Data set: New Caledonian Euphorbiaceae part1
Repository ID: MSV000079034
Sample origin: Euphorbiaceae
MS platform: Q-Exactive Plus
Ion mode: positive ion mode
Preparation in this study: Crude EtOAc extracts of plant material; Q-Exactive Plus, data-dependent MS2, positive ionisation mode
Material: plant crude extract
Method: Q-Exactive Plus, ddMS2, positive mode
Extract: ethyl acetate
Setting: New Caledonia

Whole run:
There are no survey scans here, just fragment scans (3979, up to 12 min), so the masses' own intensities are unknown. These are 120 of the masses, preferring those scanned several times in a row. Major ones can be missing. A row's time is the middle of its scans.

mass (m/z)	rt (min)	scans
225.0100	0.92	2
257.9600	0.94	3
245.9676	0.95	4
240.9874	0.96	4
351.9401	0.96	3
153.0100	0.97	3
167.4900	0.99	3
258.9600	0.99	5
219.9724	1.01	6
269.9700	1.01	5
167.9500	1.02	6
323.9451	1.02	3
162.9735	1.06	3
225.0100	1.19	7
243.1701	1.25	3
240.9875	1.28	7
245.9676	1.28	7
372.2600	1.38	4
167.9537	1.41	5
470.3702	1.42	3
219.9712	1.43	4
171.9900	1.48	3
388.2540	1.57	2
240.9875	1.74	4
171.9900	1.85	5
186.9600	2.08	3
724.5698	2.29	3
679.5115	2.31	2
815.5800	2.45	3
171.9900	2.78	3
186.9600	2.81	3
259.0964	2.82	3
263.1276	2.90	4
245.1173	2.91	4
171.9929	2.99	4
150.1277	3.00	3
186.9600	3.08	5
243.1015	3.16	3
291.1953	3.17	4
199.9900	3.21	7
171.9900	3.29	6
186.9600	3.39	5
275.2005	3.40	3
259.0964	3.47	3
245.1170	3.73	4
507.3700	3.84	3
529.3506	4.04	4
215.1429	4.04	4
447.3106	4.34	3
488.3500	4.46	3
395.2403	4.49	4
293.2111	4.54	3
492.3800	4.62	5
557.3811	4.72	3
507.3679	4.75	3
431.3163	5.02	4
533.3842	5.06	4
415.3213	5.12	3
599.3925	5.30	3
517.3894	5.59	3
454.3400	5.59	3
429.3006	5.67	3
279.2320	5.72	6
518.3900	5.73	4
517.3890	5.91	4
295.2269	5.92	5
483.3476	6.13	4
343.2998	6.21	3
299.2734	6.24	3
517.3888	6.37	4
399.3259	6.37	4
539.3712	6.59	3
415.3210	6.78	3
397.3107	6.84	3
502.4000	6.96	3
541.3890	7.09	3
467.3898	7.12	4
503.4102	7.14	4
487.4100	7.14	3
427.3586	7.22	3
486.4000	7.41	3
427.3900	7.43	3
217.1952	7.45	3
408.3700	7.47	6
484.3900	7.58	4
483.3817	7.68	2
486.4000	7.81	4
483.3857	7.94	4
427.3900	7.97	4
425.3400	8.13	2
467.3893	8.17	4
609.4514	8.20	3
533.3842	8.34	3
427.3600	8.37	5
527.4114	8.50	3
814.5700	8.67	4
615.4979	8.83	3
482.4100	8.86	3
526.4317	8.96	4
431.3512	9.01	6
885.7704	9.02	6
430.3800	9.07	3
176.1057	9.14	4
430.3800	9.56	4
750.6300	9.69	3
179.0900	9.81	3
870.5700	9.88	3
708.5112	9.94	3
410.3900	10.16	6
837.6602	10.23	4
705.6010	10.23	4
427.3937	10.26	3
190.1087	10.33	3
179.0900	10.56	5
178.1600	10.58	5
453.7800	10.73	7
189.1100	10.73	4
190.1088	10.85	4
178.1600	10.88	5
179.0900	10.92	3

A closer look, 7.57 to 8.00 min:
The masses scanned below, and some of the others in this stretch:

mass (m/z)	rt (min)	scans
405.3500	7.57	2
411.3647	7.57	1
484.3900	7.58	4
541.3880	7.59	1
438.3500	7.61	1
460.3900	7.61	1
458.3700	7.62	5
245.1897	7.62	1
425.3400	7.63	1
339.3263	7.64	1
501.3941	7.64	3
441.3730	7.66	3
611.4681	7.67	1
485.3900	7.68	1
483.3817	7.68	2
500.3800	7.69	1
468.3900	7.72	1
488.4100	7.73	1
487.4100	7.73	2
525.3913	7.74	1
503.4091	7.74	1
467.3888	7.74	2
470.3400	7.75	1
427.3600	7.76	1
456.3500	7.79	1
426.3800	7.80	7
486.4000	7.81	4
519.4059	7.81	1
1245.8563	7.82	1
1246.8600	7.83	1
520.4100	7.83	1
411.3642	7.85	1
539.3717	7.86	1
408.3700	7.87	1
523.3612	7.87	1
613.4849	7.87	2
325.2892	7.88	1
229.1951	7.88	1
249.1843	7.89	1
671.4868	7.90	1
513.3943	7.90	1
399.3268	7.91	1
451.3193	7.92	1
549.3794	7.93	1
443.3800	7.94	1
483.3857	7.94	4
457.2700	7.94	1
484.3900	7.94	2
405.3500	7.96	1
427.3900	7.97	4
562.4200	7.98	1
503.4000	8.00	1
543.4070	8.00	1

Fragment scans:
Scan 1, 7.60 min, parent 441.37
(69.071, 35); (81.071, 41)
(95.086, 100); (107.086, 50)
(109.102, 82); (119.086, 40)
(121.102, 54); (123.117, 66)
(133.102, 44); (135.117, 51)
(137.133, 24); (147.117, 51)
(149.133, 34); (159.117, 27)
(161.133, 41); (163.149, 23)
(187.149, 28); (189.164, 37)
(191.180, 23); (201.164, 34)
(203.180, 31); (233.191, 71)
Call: 22-Hydoxy-2-hopen-1-one, C30H48O2, [M+H]+, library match (level 2). SMILES CC(C)(O)C1CCC2(C)C1CCC1(C)C2CCC2C3(C)C(=O)C=CC(C)(C)C3CCC21C.
Peaks:
  233.191: C16H25O+
  203.180: C15H23+
  201.164: C15H21+
  191.180: C14H23+
  163.149: C12H19+
  137.133: C10H17+
  119.086: C9H11+
  109.102: C8H13+
  107.086: C8H11+
  95.086: C7H11+
  81.071: C6H9+
  69.071: C5H9+

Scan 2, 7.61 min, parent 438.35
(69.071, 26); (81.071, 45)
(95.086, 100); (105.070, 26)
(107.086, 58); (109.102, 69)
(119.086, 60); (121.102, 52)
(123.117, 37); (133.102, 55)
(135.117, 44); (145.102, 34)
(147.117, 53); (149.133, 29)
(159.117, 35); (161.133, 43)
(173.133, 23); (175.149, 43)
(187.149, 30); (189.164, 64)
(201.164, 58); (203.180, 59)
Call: Fragments with one fitting formula: 119.086 C9H11+, 109.102 C8H13+, 107.086 C8H11+, 105.070 C8H9+, 95.086 C7H11+, 81.071 C6H9+, 69.071 C5H9+.

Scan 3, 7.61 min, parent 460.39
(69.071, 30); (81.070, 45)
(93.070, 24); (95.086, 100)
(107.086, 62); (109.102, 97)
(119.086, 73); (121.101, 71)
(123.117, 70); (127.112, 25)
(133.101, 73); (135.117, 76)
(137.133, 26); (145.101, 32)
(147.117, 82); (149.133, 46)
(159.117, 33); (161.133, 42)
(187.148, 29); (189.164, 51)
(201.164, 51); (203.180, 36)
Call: Fragments with one fitting formula: 137.133 C10H17+, 127.112 C8H15O+, 119.086 C9H11+, 109.102 C8H13+, 107.086 C8H11+, 95.086 C7H11+, 93.070 C7H9+, 81.070 C6H9+, 69.071 C5H9+.

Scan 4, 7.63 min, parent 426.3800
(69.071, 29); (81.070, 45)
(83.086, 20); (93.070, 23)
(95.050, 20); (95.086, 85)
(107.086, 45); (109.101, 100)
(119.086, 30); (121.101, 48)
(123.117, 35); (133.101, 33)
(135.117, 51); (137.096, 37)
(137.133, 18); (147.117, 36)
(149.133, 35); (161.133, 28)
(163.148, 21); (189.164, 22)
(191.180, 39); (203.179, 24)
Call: Fragments with one fitting formula: 163.148 C12H19+, 137.133 C10H17+, 119.086 C9H11+, 109.101 C8H13+, 107.086 C8H11+, 95.086 C7H11+, 95.050 C6H7O+, 93.070 C7H9+, 83.086 C6H11+, 81.070 C6H9+, 69.071 C5H9+.

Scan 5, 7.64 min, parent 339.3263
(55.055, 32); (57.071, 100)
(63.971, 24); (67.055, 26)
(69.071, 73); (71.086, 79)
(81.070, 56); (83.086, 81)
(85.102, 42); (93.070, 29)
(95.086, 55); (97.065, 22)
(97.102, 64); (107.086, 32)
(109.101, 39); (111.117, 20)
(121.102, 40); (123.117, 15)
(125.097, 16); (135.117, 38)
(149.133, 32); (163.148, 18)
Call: FA 22:1, C22H42O2, [M+H]+ (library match).
Peaks:
  163.148: C12H19+
  125.097: C8H13O+
  111.117: C8H15+
  109.101: C8H13+
  107.086: C8H11+
  97.102: C7H13+
  97.065: C6H9O+
  95.086: C7H11+
  93.070: C7H9+
  85.102: C6H13+
  83.086: C6H11+
  81.070: C6H9+
  71.086: C5H11+
  69.071: C5H9+
  67.055: C5H7+
  57.071: C4H9+
  55.055: C4H7+

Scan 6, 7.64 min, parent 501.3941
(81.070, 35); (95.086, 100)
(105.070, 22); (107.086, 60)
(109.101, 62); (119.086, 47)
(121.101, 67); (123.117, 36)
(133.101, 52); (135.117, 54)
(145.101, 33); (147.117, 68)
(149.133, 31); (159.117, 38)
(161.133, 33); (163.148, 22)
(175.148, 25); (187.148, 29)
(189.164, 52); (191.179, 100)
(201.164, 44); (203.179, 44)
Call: Level 4: C32H52O4 | [M+H]+.
Peaks:
  203.179: C15H23+
  201.164: C15H21+
  191.179: C14H23+
  163.148: C12H19+
  119.086: C9H11+
  109.101: C8H13+
  107.086: C8H11+
  105.070: C8H9+
  95.086: C7H11+
  81.070: C6H9+

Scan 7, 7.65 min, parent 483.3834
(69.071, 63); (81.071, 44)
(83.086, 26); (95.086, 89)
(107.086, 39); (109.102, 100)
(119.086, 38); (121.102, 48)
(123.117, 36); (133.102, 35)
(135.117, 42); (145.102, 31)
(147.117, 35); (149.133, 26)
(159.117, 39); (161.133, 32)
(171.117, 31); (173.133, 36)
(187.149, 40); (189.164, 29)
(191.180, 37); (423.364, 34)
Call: [M+H]+ of C32H50O3; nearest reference C=C(C)C1CCC2(COC(C)=O)CCC3(C)C(CCC4C5(C)CCC(=O)C(C)(C)C5CCC43C)C12, or a close isomer.
Peaks:
  423.364: C30H47O+ (C2H4O2 lost)
  171.117: C13H15+
  119.086: C9H11+
  109.102: C8H13+
  107.086: C8H11+
  95.086: C7H11+
  83.086: C6H11+
  81.071: C6H9+
  69.071: C5H9+

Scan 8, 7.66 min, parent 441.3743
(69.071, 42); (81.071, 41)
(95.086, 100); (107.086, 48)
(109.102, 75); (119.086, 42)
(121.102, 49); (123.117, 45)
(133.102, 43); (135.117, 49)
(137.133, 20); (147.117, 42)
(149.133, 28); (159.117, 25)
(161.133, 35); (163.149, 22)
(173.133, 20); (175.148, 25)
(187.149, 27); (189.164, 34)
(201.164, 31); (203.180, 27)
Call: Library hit: 22-Hydoxy-2-hopen-1-one; C30H48O2; [M+H]+; CC(C)(O)C1CCC2(C)C1CCC1(C)C2CCC2C3(C)C(=O)C=CC(C)(C)C3CCC21C.
Peaks:
  203.180: C15H23+
  201.164: C15H21+
  163.149: C12H19+
  137.133: C10H17+
  119.086: C9H11+
  109.102: C8H13+
  107.086: C8H11+
  95.086: C7H11+
  81.071: C6H9+
  69.071: C5H9+

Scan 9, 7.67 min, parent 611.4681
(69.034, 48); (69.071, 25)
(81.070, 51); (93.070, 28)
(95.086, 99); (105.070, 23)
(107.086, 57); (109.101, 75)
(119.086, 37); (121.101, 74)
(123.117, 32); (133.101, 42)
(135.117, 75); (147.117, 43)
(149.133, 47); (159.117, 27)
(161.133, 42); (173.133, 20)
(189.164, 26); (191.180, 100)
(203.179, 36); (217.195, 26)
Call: Fragments with one fitting formula: 119.086 C9H11+, 109.101 C8H13+, 107.086 C8H11+, 105.070 C8H9+, 95.086 C7H11+, 93.070 C7H9+, 81.070 C6H9+, 69.071 C5H9+, 69.034 C4H5O+.

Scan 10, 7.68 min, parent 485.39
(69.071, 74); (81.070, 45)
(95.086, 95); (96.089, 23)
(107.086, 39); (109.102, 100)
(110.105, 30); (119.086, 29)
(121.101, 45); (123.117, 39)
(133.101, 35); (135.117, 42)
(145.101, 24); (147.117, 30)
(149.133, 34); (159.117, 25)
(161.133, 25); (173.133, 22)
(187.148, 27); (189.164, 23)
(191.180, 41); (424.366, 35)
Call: C32H51O3+; most likely C32H50O3 as [M+H]+. No structure assigned. The selected precursor is its M+2 isotope peak. (p = 0.78)

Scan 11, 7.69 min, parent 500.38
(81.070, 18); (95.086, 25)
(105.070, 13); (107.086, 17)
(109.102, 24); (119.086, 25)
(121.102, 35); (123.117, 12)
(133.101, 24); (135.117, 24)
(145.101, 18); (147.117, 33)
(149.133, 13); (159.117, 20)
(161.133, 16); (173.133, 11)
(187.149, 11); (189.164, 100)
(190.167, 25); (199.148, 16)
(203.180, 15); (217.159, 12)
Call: Ion formula C32H51O4+; adduct and structure open. (p = 0.95) Likely class: Prenol lipids. The selected precursor is its M+1 isotope peak.

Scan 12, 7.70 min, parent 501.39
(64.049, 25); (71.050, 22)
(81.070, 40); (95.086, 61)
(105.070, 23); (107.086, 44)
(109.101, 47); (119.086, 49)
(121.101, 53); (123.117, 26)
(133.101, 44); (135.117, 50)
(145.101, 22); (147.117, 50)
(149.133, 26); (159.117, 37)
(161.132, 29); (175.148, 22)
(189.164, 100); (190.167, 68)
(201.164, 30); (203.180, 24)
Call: Fragments with one fitting formula: 119.086 C9H11+, 109.101 C8H13+, 107.086 C8H11+, 105.070 C8H9+, 95.086 C7H11+, 81.070 C6H9+, 71.050 C4H7O+.

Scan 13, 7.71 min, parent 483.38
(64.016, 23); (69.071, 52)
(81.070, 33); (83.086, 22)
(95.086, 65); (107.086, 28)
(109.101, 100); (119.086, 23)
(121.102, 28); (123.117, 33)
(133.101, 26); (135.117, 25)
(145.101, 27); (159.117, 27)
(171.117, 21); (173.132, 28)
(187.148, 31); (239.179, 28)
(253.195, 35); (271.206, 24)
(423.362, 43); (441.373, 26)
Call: C32H50O3, [M+H]+: C=C(C)C1CCC2(COC(C)=O)CCC3(C)C(CCC4C5(C)CCC(=O)C(C)(C)C5CCC43C)C12 or an isomer (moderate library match).
Peaks:
  423.362: C30H47O+ (C2H4O2 lost)
  171.117: C13H15+
  119.086: C9H11+
  109.101: C8H13+
  107.086: C8H11+
  95.086: C7H11+
  83.086: C6H11+
  81.070: C6H9+
  69.071: C5H9+

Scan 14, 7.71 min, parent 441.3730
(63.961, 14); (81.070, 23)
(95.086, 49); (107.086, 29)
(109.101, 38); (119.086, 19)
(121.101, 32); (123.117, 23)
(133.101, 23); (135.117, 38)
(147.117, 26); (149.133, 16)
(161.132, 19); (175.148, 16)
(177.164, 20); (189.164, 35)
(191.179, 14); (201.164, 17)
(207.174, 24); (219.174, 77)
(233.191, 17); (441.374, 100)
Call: Tentative: 22-Hydoxy-2-hopen-1-one (C30H48O2, [M+H]+), CC(C)(O)C1CCC2(C)C1CCC1(C)C2CCC2C3(C)C(=O)C=CC(C)(C)C3CCC21C, or a close isomer.
Peaks:
  441.374: C30H49O2+ precursor
  233.191: C16H25O+
  219.174: C15H23O+
  201.164: C15H21+
  191.179: C14H23+
  177.164: C13H21+
  119.086: C9H11+
  109.101: C8H13+
  107.086: C8H11+
  95.086: C7H11+
  81.070: C6H9+

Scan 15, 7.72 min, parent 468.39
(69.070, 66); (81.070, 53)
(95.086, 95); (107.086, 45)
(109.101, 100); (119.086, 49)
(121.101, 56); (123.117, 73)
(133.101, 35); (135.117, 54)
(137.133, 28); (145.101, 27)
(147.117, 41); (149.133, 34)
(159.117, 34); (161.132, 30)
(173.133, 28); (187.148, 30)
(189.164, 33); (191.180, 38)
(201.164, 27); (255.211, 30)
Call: Ion formula probably C32H51O2+. The selected precursor is its M+1 isotope peak. (p = 0.53)

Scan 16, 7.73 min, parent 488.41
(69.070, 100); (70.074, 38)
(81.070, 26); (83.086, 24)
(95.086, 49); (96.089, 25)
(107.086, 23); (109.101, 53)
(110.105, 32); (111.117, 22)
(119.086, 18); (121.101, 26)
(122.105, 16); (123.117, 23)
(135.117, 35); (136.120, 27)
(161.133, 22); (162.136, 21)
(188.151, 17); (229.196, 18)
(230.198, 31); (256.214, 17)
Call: Fragments with one fitting formula: 119.086 C9H11+, 111.117 C8H15+, 109.101 C8H13+, 107.086 C8H11+, 95.086 C7H11+, 83.086 C6H11+, 81.070 C6H9+, 69.070 C5H9+.

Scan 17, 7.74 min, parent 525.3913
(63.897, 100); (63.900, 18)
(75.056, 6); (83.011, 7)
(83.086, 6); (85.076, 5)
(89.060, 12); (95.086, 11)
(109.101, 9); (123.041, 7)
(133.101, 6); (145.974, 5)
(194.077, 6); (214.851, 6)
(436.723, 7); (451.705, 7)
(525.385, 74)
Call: Fragments with one fitting formula: 109.101 C8H13+, 95.086 C7H11+, 89.060 C4H9O2+, 83.086 C6H11+, 75.056 C2H7N2O+.

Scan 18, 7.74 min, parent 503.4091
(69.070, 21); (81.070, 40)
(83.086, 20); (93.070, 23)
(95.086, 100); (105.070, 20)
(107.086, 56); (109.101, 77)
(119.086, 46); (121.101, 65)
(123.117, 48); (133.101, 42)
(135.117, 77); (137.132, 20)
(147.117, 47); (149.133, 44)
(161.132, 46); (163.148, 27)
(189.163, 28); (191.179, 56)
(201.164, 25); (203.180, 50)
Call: Level 2: C32H54O4 | [M+H]+ | CC(=O)OC(C)(C)C1CCC(C)(C2CCC3(C)C2CCC2C4(C)CCC(O)C(C)(C)C4CCC23C)O1.
Peaks:
  203.180: C15H23+
  201.164: C15H21+
  191.179: C14H23+
  163.148: C12H19+
  137.132: C10H17+
  119.086: C9H11+
  109.101: C8H13+
  107.086: C8H11+
  105.070: C8H9+
  95.086: C7H11+
  93.070: C7H9+
  83.086: C6H11+
  81.070: C6H9+
  69.070: C5H9+

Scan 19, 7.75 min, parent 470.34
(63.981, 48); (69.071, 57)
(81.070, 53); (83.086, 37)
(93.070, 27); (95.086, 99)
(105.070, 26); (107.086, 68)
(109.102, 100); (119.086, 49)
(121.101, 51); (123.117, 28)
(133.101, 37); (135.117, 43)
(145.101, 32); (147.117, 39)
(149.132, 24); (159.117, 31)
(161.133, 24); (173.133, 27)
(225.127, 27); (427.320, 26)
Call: Fragments with one fitting formula: 119.086 C9H11+, 109.102 C8H13+, 107.086 C8H11+, 105.070 C8H9+, 95.086 C7H11+, 93.070 C7H9+, 83.086 C6H11+, 81.070 C6H9+, 69.071 C5H9+.

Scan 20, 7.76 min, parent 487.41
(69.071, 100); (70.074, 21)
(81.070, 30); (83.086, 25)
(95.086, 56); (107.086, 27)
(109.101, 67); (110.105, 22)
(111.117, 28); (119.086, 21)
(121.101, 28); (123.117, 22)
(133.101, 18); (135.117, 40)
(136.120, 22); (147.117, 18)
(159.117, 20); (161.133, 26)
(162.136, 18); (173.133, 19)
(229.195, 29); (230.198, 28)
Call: Fragments with one fitting formula: 119.086 C9H11+, 111.117 C8H15+, 109.101 C8H13+, 107.086 C8H11+, 95.086 C7H11+, 83.086 C6H11+, 81.070 C6H9+, 69.071 C5H9+.

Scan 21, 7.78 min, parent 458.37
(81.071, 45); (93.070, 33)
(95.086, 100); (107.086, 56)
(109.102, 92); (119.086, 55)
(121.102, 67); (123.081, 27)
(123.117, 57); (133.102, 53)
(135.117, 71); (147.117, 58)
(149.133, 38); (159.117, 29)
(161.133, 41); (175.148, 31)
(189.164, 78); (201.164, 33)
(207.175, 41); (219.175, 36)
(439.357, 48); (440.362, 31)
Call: Ion formula C30H49O3+; adduct and structure open. The selected precursor is its M+1 isotope peak. (p = 0.95)

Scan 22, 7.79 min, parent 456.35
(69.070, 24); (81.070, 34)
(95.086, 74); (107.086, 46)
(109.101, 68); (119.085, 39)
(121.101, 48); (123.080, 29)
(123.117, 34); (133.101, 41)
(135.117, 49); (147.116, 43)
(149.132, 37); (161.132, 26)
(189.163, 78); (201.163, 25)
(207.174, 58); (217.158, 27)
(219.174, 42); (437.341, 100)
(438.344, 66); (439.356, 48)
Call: Fragments with one fitting formula: 119.085 C9H11+, 109.101 C8H13+, 107.086 C8H11+, 95.086 C7H11+, 81.070 C6H9+, 69.070 C5H9+.

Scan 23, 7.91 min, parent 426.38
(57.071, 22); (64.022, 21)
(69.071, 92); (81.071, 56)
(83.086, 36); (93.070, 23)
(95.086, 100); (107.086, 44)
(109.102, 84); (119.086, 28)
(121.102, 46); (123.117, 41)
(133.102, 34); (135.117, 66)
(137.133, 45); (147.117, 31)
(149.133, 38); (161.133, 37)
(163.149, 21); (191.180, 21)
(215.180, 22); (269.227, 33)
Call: Fragments with one fitting formula: 163.149 C12H19+, 137.133 C10H17+, 119.086 C9H11+, 109.102 C8H13+, 107.086 C8H11+, 95.086 C7H11+, 93.070 C7H9+, 83.086 C6H11+, 81.071 C6H9+, 69.071 C5H9+, 57.071 C4H9+.

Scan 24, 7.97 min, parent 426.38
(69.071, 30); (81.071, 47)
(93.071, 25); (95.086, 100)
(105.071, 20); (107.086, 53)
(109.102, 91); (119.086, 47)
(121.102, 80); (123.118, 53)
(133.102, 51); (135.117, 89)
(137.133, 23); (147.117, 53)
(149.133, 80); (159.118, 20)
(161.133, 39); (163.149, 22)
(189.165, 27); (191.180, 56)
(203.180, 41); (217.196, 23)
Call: Fragments with one fitting formula: 163.149 C12H19+, 137.133 C10H17+, 119.086 C9H11+, 109.102 C8H13+, 107.086 C8H11+, 105.071 C8H9+, 95.086 C7H11+, 93.071 C7H9+, 81.071 C6H9+, 69.071 C5H9+.

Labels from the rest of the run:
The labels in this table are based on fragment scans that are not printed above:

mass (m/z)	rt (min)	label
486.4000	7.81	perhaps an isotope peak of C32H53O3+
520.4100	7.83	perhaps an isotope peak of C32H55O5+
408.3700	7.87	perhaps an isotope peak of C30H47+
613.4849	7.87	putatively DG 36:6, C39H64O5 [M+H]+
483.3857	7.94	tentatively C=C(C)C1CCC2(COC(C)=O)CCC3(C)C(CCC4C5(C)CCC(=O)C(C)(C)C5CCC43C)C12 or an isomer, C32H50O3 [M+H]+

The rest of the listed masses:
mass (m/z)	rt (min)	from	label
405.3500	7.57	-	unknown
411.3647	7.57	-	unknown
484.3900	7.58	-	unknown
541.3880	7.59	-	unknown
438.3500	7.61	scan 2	unknown
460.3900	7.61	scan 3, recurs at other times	unknown (perhaps background, or a peak's tail)
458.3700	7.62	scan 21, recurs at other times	perhaps an isotope peak of C30H49O3+ (perhaps background, or a peak's tail)
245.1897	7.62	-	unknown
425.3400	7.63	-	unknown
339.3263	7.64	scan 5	putatively FA 22:1, C22H42O2 [M+H]+
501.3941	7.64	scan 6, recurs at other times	probably C32H52O4 [M+H]+ (perhaps background, or a peak's tail)
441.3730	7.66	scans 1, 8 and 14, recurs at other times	putatively 22-Hydoxy-2-hopen-1-one, C30H48O2 [M+H]+ (perhaps background, or a peak's tail)
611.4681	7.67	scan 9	unknown
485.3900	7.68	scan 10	perhaps an isotope peak of C32H51O3+
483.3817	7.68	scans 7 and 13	tentatively C=C(C)C1CCC2(COC(C)=O)CCC3(C)C(CCC4C5(C)CCC(=O)C(C)(C)C5CCC43C)C12 or an isomer, C32H50O3 [M+H]+
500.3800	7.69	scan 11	perhaps an isotope peak of C32H51O4+
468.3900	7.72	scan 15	perhaps an isotope peak of C32H51O2+
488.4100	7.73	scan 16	unknown
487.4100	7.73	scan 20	unknown
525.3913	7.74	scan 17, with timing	probably [M+Na]+ of the molecule that gives 503.4091 (C32H54O4)
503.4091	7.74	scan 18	putatively CC(=O)OC(C)(C)C1CCC(C)(C2CCC3(C)C2CCC2C4(C)CCC(O)C(C)(C)C4CCC23C)O1, C32H54O4 [M+H]+
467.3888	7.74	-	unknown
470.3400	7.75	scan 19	unknown
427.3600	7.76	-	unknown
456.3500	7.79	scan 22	unknown
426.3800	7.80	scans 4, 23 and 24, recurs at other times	unknown (perhaps background, or a peak's tail)
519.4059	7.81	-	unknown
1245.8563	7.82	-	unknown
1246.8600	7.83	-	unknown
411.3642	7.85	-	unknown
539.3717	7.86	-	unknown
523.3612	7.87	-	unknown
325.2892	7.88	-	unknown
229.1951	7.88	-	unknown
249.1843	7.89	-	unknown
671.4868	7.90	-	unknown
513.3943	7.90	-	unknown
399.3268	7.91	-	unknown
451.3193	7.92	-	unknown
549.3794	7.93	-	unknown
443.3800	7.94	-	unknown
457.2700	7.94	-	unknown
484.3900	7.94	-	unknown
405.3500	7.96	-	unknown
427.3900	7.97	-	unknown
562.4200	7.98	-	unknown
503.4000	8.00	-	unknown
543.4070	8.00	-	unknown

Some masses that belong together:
- At 7.74 min, 2 masses probably come from one molecule, putatively CC(=O)OC(C)(C)C1CCC(C)(C2CCC3(C)C2CCC2C4(C)CCC(O)C(C)(C)C4CCC23C)O1 (C32H54O4): 503.4091 [M+H]+ and 525.3913 [M+Na]+.